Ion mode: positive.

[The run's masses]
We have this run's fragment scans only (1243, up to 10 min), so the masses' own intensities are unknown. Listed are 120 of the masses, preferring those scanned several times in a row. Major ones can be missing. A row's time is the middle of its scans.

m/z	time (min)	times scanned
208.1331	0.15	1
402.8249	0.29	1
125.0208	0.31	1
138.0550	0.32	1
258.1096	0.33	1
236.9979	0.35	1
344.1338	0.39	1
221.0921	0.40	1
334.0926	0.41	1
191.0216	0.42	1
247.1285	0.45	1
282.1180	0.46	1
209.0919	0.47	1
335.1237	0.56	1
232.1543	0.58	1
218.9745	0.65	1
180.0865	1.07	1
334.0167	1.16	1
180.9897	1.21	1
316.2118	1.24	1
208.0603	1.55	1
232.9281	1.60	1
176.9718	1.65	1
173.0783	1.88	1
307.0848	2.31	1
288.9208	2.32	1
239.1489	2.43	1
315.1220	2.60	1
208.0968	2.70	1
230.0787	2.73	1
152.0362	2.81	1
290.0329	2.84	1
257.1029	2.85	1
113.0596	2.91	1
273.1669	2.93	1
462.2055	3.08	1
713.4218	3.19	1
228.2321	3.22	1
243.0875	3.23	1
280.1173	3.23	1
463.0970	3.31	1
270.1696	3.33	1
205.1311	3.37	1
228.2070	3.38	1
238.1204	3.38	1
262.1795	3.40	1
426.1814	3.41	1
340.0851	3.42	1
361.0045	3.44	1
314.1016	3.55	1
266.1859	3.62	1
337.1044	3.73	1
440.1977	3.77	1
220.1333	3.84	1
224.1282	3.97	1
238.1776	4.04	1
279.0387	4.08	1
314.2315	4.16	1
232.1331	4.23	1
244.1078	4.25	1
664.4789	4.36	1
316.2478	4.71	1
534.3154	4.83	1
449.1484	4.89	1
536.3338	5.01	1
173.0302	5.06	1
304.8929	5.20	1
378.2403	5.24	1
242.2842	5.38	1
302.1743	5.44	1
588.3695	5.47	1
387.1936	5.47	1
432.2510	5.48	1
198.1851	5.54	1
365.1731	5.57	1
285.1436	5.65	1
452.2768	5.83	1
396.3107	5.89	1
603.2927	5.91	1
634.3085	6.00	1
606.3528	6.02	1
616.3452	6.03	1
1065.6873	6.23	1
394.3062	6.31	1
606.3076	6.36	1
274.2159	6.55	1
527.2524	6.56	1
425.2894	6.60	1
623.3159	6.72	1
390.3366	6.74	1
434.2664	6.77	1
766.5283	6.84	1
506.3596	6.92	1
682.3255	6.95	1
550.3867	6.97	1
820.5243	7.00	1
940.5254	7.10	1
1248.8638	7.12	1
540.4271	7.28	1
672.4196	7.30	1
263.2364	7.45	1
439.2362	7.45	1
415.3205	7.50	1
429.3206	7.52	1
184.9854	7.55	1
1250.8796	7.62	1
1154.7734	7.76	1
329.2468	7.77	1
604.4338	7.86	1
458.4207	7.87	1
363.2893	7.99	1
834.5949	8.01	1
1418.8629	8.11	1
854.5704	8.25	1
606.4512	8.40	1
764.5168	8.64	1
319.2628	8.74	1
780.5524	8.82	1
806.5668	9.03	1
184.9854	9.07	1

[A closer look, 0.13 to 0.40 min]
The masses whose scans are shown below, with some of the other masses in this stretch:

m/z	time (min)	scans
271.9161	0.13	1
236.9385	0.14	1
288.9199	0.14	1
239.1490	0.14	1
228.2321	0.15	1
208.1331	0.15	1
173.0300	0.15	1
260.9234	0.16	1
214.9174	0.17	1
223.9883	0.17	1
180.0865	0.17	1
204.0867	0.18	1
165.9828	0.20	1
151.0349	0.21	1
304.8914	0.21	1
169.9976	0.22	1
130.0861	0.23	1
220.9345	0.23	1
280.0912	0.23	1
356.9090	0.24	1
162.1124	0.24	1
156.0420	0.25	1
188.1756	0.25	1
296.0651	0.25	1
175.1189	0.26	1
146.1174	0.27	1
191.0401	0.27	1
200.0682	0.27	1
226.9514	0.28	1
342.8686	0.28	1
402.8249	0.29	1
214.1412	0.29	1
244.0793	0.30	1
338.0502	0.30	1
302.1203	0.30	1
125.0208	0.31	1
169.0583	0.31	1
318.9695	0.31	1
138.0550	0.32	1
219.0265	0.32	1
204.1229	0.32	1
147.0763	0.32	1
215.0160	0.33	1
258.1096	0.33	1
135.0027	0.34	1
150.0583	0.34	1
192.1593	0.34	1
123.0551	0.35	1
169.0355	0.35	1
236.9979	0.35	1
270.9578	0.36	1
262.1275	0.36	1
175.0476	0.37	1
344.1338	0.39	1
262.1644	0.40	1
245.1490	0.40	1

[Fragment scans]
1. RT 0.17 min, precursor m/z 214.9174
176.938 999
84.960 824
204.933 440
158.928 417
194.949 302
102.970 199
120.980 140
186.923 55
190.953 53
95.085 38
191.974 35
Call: Reads as inorganic or metal-containing ion. Confidence 0.80.

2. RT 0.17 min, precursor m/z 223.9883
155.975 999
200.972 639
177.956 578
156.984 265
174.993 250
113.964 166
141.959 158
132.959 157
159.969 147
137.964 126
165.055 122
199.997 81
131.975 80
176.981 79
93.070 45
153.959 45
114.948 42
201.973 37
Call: Reads as inorganic or metal-containing ion. Confidence 0.80.

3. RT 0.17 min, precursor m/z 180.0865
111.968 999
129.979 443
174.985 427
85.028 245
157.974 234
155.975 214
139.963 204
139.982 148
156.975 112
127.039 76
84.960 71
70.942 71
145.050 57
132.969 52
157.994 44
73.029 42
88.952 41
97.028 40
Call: Best ion formula, uncertain: C6H14NO5+. Some main peaks are unassigned, so the spectrum may be mixed.

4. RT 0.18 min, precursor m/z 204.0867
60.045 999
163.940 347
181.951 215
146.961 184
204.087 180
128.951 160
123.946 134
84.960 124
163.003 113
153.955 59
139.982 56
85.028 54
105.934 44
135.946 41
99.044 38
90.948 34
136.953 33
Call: Ion formula C8H14NO5+; adduct and structure open. A better scan would help confirm this. Some main peaks are unassigned, so the spectrum may be mixed.

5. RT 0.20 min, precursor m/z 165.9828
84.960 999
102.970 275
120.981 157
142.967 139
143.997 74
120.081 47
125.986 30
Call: Reads as inorganic or metal-containing ion. Confidence 0.80.

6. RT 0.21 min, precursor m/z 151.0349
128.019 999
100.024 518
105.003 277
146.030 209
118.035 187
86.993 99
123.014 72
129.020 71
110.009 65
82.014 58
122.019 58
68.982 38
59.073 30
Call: Probably not a sample metabolite as such: magnesium adduct ion, MgC5H7N2O2+. Confidence 0.79.

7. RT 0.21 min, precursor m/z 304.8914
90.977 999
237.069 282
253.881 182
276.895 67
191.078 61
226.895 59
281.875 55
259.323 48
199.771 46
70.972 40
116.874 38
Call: Reads as inorganic or metal-containing ion. Confidence 0.80.

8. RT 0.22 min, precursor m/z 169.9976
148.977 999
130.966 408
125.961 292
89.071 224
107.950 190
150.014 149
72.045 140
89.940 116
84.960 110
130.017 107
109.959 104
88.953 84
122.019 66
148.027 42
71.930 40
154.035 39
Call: Reads as inorganic or metal-containing ion. Confidence 0.80.

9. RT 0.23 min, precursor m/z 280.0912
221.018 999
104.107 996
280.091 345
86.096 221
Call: C8H20NO6P, seen as [M+Na]+; assigned to Glycero-3-phosphocholine, C[N+](C)(C)CCOP(=O)([O-])OCC(O)CO. Confidence 0.98. Likely class: Glycerophospholipids.
Fragment ions:
86.096 C5H12N+
104.107 C5H14NO+ choline
221.018 C5H11NaO6P+ from *CCOP(=O)([O-])OCC(O)CO
280.091 C8H20NNaO6P+ (precursor)
Candidates for C8H20NO6P [M+Na]+, with the chance of each:
Glycero-3-phosphocholine, C[N+](C)(C)CCOP(=O)([O-])OCC(O)CO 0.98
none of these 0.02

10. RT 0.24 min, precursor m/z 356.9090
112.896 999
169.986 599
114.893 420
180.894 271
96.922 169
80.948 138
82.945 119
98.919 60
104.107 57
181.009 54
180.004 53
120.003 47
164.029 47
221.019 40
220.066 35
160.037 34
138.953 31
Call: Reads as inorganic or metal-containing ion. Confidence 0.80.

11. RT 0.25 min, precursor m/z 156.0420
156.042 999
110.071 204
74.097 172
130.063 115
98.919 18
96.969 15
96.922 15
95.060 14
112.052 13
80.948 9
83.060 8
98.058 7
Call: Reads as inorganic or metal-containing ion. A better scan would help confirm this. Confidence 0.78.

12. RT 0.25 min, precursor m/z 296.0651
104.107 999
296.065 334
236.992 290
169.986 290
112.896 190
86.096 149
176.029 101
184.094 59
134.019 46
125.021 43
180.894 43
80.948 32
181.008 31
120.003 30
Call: Elutes with scan 9, and together they fit one molecule, C8H20NO6P, as [M+Na]+ there and [M+K]+ here. Likely Glycero-3-phosphocholine, C[N+](C)(C)CCOP(=O)([O-])OCC(O)CO (C8H20NO6P, [M+K]+). Confidence 0.80.
Fragment ions:
86.096 C5H12N+
104.107 C5H14NO+ choline
236.992 C5H11KO6P+ from *CCOP(=O)([O-])OCC(O)CO
296.065 C8H20KNO6P+ (precursor)
Candidates for C8H20NO6P [M+K]+, with the chance of each:
Glycero-3-phosphocholine, C[N+](C)(C)CCOP(=O)([O-])OCC(O)CO 0.80
none of these 0.20

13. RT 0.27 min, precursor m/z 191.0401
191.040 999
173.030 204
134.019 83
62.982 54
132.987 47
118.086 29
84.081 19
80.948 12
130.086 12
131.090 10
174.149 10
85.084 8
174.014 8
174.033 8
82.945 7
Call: Neutral losses: H2O to 173.030. No confident formula. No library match.

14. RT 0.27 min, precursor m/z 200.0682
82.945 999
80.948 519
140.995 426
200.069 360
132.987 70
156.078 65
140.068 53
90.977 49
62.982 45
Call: Ion formula C7H15KNO3+; adduct and structure open. Another ion of the same compound would help confirm this. Some main peaks are unassigned, so the spectrum may be mixed.

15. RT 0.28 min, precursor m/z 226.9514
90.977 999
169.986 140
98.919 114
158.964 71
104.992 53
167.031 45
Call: Reads as salt cluster ion. Confidence 0.97.

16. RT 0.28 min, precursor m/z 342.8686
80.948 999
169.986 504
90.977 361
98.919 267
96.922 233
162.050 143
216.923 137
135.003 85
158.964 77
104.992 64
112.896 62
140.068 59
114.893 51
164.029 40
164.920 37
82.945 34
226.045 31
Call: Reads as inorganic or metal-containing ion. A better scan would help confirm this. Confidence 0.78.

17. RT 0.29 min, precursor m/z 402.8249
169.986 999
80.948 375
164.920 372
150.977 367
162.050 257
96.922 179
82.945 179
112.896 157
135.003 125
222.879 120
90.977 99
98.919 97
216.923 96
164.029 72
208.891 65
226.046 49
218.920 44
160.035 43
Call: Reads as inorganic or metal-containing ion. Confidence 0.80.

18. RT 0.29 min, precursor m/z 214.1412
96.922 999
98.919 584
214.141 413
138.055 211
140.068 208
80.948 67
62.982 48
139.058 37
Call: Ion formula C9H21NNaO3+; adduct and structure open. Another ion of the same compound would help confirm this. Some main peaks are unassigned, so the spectrum may be mixed.

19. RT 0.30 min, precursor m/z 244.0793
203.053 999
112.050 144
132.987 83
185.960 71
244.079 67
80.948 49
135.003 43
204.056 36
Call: C8H15NNaO6+; most likely C8H15NO6 as [M+Na]+. No structure assigned. Confidence 0.93. Likely class: Organooxygen compounds. A better scan would help confirm this.
Fragment ions:
203.053 C6H12NaO6+
244.079 C8H15NNaO6+ (precursor)
Candidates for C8H15NO6 [M+Na]+, with the chance of each:
N-acetylglucosamine, CC(=O)NC1C(O)OC(CO)C(O)C1O 0.05
N#CCC(O)C(O)C(O)C(O)C(O)CO (in silico) 0.04
N-Acetyl-D-Mannosamine, CC(=O)NC(C=O)C(O)C(O)C(O)CO 0.04
2-ethanimidoyl-6-(hydroxymethyl)oxane-2,3,4,5-tetrol, CC(=N)C1(O)OC(CO)C(O)C(O)C1O 0.03
none of these 0.84

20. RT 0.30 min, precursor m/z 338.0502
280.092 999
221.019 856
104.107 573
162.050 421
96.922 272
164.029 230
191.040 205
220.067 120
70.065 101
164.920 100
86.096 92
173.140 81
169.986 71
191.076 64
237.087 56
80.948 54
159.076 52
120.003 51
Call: Fragments with one fitting formula: 159.076 C6H11N2O3+, 104.107 C5H14NO+, 86.096 C5H12N+, 70.065 C4H8N+. Commonly read as 104.107 (choline), though other structures fit. No confident formula. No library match.

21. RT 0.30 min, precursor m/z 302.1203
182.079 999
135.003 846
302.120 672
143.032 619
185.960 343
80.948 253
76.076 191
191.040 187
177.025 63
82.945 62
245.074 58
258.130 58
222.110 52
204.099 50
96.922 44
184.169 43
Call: [M+Na]+ of C11H21NO7; probably CC(C)C(NC(C=O)C(O)C(O)C(O)CO)C(=O)O or a near isomer. A better scan would help confirm this. Confidence 0.78.
Fragment ions:
76.076 C3H10NO+
143.032 C4H8NaO4+
182.079 C7H13NNaO3+
222.110 C10H17NNaO3+
258.130 C10H21NNaO5+
302.120 C11H21NNaO7+ (precursor)
Candidates for C11H21NO7 [M+Na]+, with the chance of each:
CC(C)C(NC(C=O)C(O)C(O)C(O)CO)C(=O)O 0.32
none of these 0.68

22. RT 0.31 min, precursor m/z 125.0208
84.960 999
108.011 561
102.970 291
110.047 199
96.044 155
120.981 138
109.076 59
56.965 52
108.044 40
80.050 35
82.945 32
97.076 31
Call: Best ion formula, uncertain: C4H6NaO3+. Another ion of the same compound would help confirm this. Some main peaks are unassigned, so the spectrum may be mixed.

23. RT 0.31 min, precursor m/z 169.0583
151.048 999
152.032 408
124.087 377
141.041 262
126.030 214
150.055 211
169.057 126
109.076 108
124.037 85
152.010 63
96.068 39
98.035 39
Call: Likely Glutamine, NC(=O)CCC(N)C(=O)O (C5H10N2O3, [M+Na]+). Confidence 0.81. Likely class: Carboxylic acids and derivatives.
Fragment ions:
124.037 C4H7NNaO2+
151.048 C5H8N2NaO2+
152.032 C5H7NNaO3+
169.057 C5H10N2NaO3+ (precursor)
Candidates for C5H10N2O3 [M+Na]+, with the chance of each:
Glutamine, NC(=O)CCC(N)C(=O)O 0.81
none of these 0.19

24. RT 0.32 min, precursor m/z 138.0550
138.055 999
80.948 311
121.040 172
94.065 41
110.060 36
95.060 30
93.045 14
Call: Best ion formula, uncertain: C7H8NO2+.

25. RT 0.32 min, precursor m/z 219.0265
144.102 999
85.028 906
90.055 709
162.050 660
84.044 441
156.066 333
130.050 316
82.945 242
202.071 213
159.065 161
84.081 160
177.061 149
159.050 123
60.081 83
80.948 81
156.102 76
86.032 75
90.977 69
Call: Fragments with one fitting formula: 130.050 C5H8NO3+, 90.055 C3H8NO2+, 85.028 C4H5O2+, 84.044 C4H6NO+. Commonly read as 85.028 (the acylcarnitine marker), 84.044 (glutamate or glutamine fragment), though other structures fit. No confident formula. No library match.

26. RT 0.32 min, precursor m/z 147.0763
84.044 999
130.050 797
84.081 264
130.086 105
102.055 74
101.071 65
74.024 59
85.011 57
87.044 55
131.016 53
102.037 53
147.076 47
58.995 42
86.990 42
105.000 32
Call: Appears at about the same time as scan 23, and the two masses fit one molecule, C5H10N2O3, as [M+Na]+ there and [M+H]+ here. [M+H]+, C5H10N2O3, C(CC(N)C(=O)O)C(N)=O, Glutamine [level 2]. Class: Organic acids and derivatives / Carboxylic acids and derivatives.
Fragment ions:
84.044 C4H6NO+
101.071 C4H9N2O+
102.055 C4H8NO2+
130.050 C5H8NO3+
147.076 C5H11N2O3+ (precursor)

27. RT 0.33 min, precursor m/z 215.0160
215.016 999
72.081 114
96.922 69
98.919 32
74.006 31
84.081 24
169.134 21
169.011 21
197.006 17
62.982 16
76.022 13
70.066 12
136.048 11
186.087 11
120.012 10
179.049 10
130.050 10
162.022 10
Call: Neutral losses: H2O to 197.006, CH2O2 to 169.011. No confident formula. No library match.

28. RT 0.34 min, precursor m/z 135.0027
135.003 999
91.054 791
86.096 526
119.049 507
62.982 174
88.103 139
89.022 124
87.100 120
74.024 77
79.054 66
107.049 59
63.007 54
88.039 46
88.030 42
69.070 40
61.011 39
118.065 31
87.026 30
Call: No confident formula. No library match.

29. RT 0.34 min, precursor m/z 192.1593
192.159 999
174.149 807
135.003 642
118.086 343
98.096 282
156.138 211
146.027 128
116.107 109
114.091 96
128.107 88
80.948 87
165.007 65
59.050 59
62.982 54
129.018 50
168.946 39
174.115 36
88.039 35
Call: [M+H]+ of C9H21NO3; best candidate, uncertain: Triisopropanolamine, CC(O)CN(CC(C)O)CC(C)O. Confidence 0.58.
Fragment ions:
59.050 C3H7O+
88.039 C3H6NO2+
98.096 C6H12N+
114.091 C6H12NO+
116.107 C6H14NO+
118.086 C5H12NO2+
128.107 C7H14NO+
156.138 C9H18NO+
174.149 C9H20NO2+
192.159 C9H22NO3+ (precursor)
Candidates for C9H21NO3 [M+H]+, with the chance of each:
Triisopropanolamine, CC(O)CN(CC(C)O)CC(C)O 0.58
none of these 0.42

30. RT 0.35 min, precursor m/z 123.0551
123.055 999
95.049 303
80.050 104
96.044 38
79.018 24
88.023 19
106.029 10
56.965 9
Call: Ion formula C6H7N2O+; adduct and structure open.

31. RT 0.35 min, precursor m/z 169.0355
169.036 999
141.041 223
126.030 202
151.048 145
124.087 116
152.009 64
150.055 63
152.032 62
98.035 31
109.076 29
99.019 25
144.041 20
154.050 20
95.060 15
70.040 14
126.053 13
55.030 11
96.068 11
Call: Likely Uric acid, O=c1[nH]c(=O)c2[nH]c(O)nc2[nH]1 (C5H4N4O3, [M+H]+). Confidence 0.76. Likely class: Imidazopyrimidines.
Fragment ions:
55.030 C2H3N2+
98.035 C3H4N3O+
99.019 C3H3N2O2+
126.030 C4H4N3O2+
141.041 C4H5N4O2+
169.036 C5H5N4O3+ (precursor)
Candidates for C5H4N4O3 [M+H]+, with the chance of each:
Uric acid, O=c1[nH]c(=O)c2[nH]c(O)nc2[nH]1 0.76
2,4-dihydro-1H-pyrazolo[4,3-d]pyrimidine-3,5,7-trione, O=c1[nH]c(=O)c2[nH][nH]c(=O)c2[nH]1 0.05
none of these 0.19

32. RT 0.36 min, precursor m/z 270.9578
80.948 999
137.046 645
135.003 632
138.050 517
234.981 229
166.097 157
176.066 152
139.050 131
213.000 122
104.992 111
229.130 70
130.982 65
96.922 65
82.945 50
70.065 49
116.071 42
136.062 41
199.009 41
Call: Reads as inorganic or metal-containing ion. A better scan would help confirm this. Confidence 0.78.

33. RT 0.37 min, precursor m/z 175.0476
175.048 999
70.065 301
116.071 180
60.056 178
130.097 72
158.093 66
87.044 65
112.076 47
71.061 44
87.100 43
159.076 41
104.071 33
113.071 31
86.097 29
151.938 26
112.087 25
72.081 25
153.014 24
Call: Ion formula C7H8N2NaO2+; adduct and structure open. Another ion of the same compound would help confirm this.

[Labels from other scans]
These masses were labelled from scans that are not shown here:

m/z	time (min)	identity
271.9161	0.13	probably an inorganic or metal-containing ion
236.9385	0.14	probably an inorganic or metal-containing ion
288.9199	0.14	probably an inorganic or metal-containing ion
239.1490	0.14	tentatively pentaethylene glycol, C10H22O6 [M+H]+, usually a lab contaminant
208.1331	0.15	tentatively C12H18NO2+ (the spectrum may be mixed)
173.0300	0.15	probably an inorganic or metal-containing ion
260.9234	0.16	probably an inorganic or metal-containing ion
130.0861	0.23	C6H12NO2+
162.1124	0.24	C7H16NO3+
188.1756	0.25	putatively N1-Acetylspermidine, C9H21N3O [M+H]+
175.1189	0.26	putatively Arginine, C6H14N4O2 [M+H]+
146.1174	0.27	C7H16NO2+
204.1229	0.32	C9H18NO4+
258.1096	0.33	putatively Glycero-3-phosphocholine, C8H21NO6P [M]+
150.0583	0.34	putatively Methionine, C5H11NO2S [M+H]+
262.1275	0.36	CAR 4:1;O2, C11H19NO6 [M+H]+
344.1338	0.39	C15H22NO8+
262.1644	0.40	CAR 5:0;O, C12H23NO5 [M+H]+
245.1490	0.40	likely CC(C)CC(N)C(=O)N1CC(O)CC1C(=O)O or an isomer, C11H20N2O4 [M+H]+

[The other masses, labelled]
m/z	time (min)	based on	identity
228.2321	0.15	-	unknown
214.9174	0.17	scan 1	probably an inorganic or metal-containing ion
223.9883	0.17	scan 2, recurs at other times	probably an inorganic or metal-containing ion (perhaps background, or a peak's tail)
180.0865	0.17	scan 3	tentatively C6H14NO5+ (the spectrum may be mixed)
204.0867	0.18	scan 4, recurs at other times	probably C8H14NO5+ (the spectrum may be mixed) (perhaps background, or a peak's tail)
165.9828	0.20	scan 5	probably an inorganic or metal-containing ion
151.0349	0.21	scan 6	probably a magnesium adduct ion
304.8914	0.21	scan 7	probably an inorganic or metal-containing ion
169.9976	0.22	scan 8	probably an inorganic or metal-containing ion
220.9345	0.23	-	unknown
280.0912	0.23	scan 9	Glycero-3-phosphocholine, C8H20NO6P [M+Na]+
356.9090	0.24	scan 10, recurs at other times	probably an inorganic or metal-containing ion (perhaps background, or a peak's tail)
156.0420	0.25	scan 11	probably an inorganic or metal-containing ion
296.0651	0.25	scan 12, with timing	probably [M+K]+ of the molecule that gives 280.0912 (Glycero-3-phosphocholine)
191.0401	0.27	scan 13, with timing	probably [M+2Na-H]+ of the molecule that gives 147.0763 (putatively Glutamine)
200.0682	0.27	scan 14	probably C7H15KNO3+ (the spectrum may be mixed)
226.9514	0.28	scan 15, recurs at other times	probably a salt cluster ion (perhaps background, or a peak's tail)
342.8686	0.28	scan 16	probably an inorganic or metal-containing ion
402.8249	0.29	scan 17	probably an inorganic or metal-containing ion
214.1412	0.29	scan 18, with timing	probably [M+Na]+ of the molecule that gives 192.1593 (tentatively Triisopropanolamine), usually a lab contaminant
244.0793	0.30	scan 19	probably C8H15NO6 [M+Na]+
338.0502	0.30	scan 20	unknown
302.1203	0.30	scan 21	likely CC(C)C(NC(C=O)C(O)C(O)C(O)CO)C(=O)O or an isomer, C11H21NO7 [M+Na]+
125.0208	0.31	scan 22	tentatively C4H6NaO3+ (the spectrum may be mixed)
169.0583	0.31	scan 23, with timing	probably [M+Na]+ of the molecule that gives 147.0763 (putatively Glutamine)
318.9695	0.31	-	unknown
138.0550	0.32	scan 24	tentatively C7H8NO2+
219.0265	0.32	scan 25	unknown
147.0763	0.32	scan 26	putatively Glutamine, C5H10N2O3 [M+H]+
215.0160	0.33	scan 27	unknown
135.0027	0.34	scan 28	unknown
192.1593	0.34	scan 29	tentatively Triisopropanolamine, C9H21NO3 [M+H]+, usually a lab contaminant
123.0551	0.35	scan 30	probably C6H7N2O+
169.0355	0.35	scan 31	likely Uric acid, C5H4N4O3 [M+H]+
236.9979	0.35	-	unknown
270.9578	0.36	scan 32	probably an inorganic or metal-containing ion
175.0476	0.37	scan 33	probably C7H8N2NaO2+

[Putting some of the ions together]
- At 0.23 min, 2 masses probably come from one molecule, Glycero-3-phosphocholine (C8H20NO6P): 280.0912 [M+Na]+ and 296.0651 [M+K]+.
- At 0.32 min, 3 masses probably come from one molecule, putatively Glutamine (C5H10N2O3): 147.0763 [M+H]+, 169.0583 [M+Na]+ and 191.0401 [M+2Na-H]+.
- At 0.34 min, 2 masses probably come from one molecule, tentatively Triisopropanolamine (C9H21NO3), usually a lab contaminant: 192.1593 [M+H]+ and 214.1412 [M+Na]+.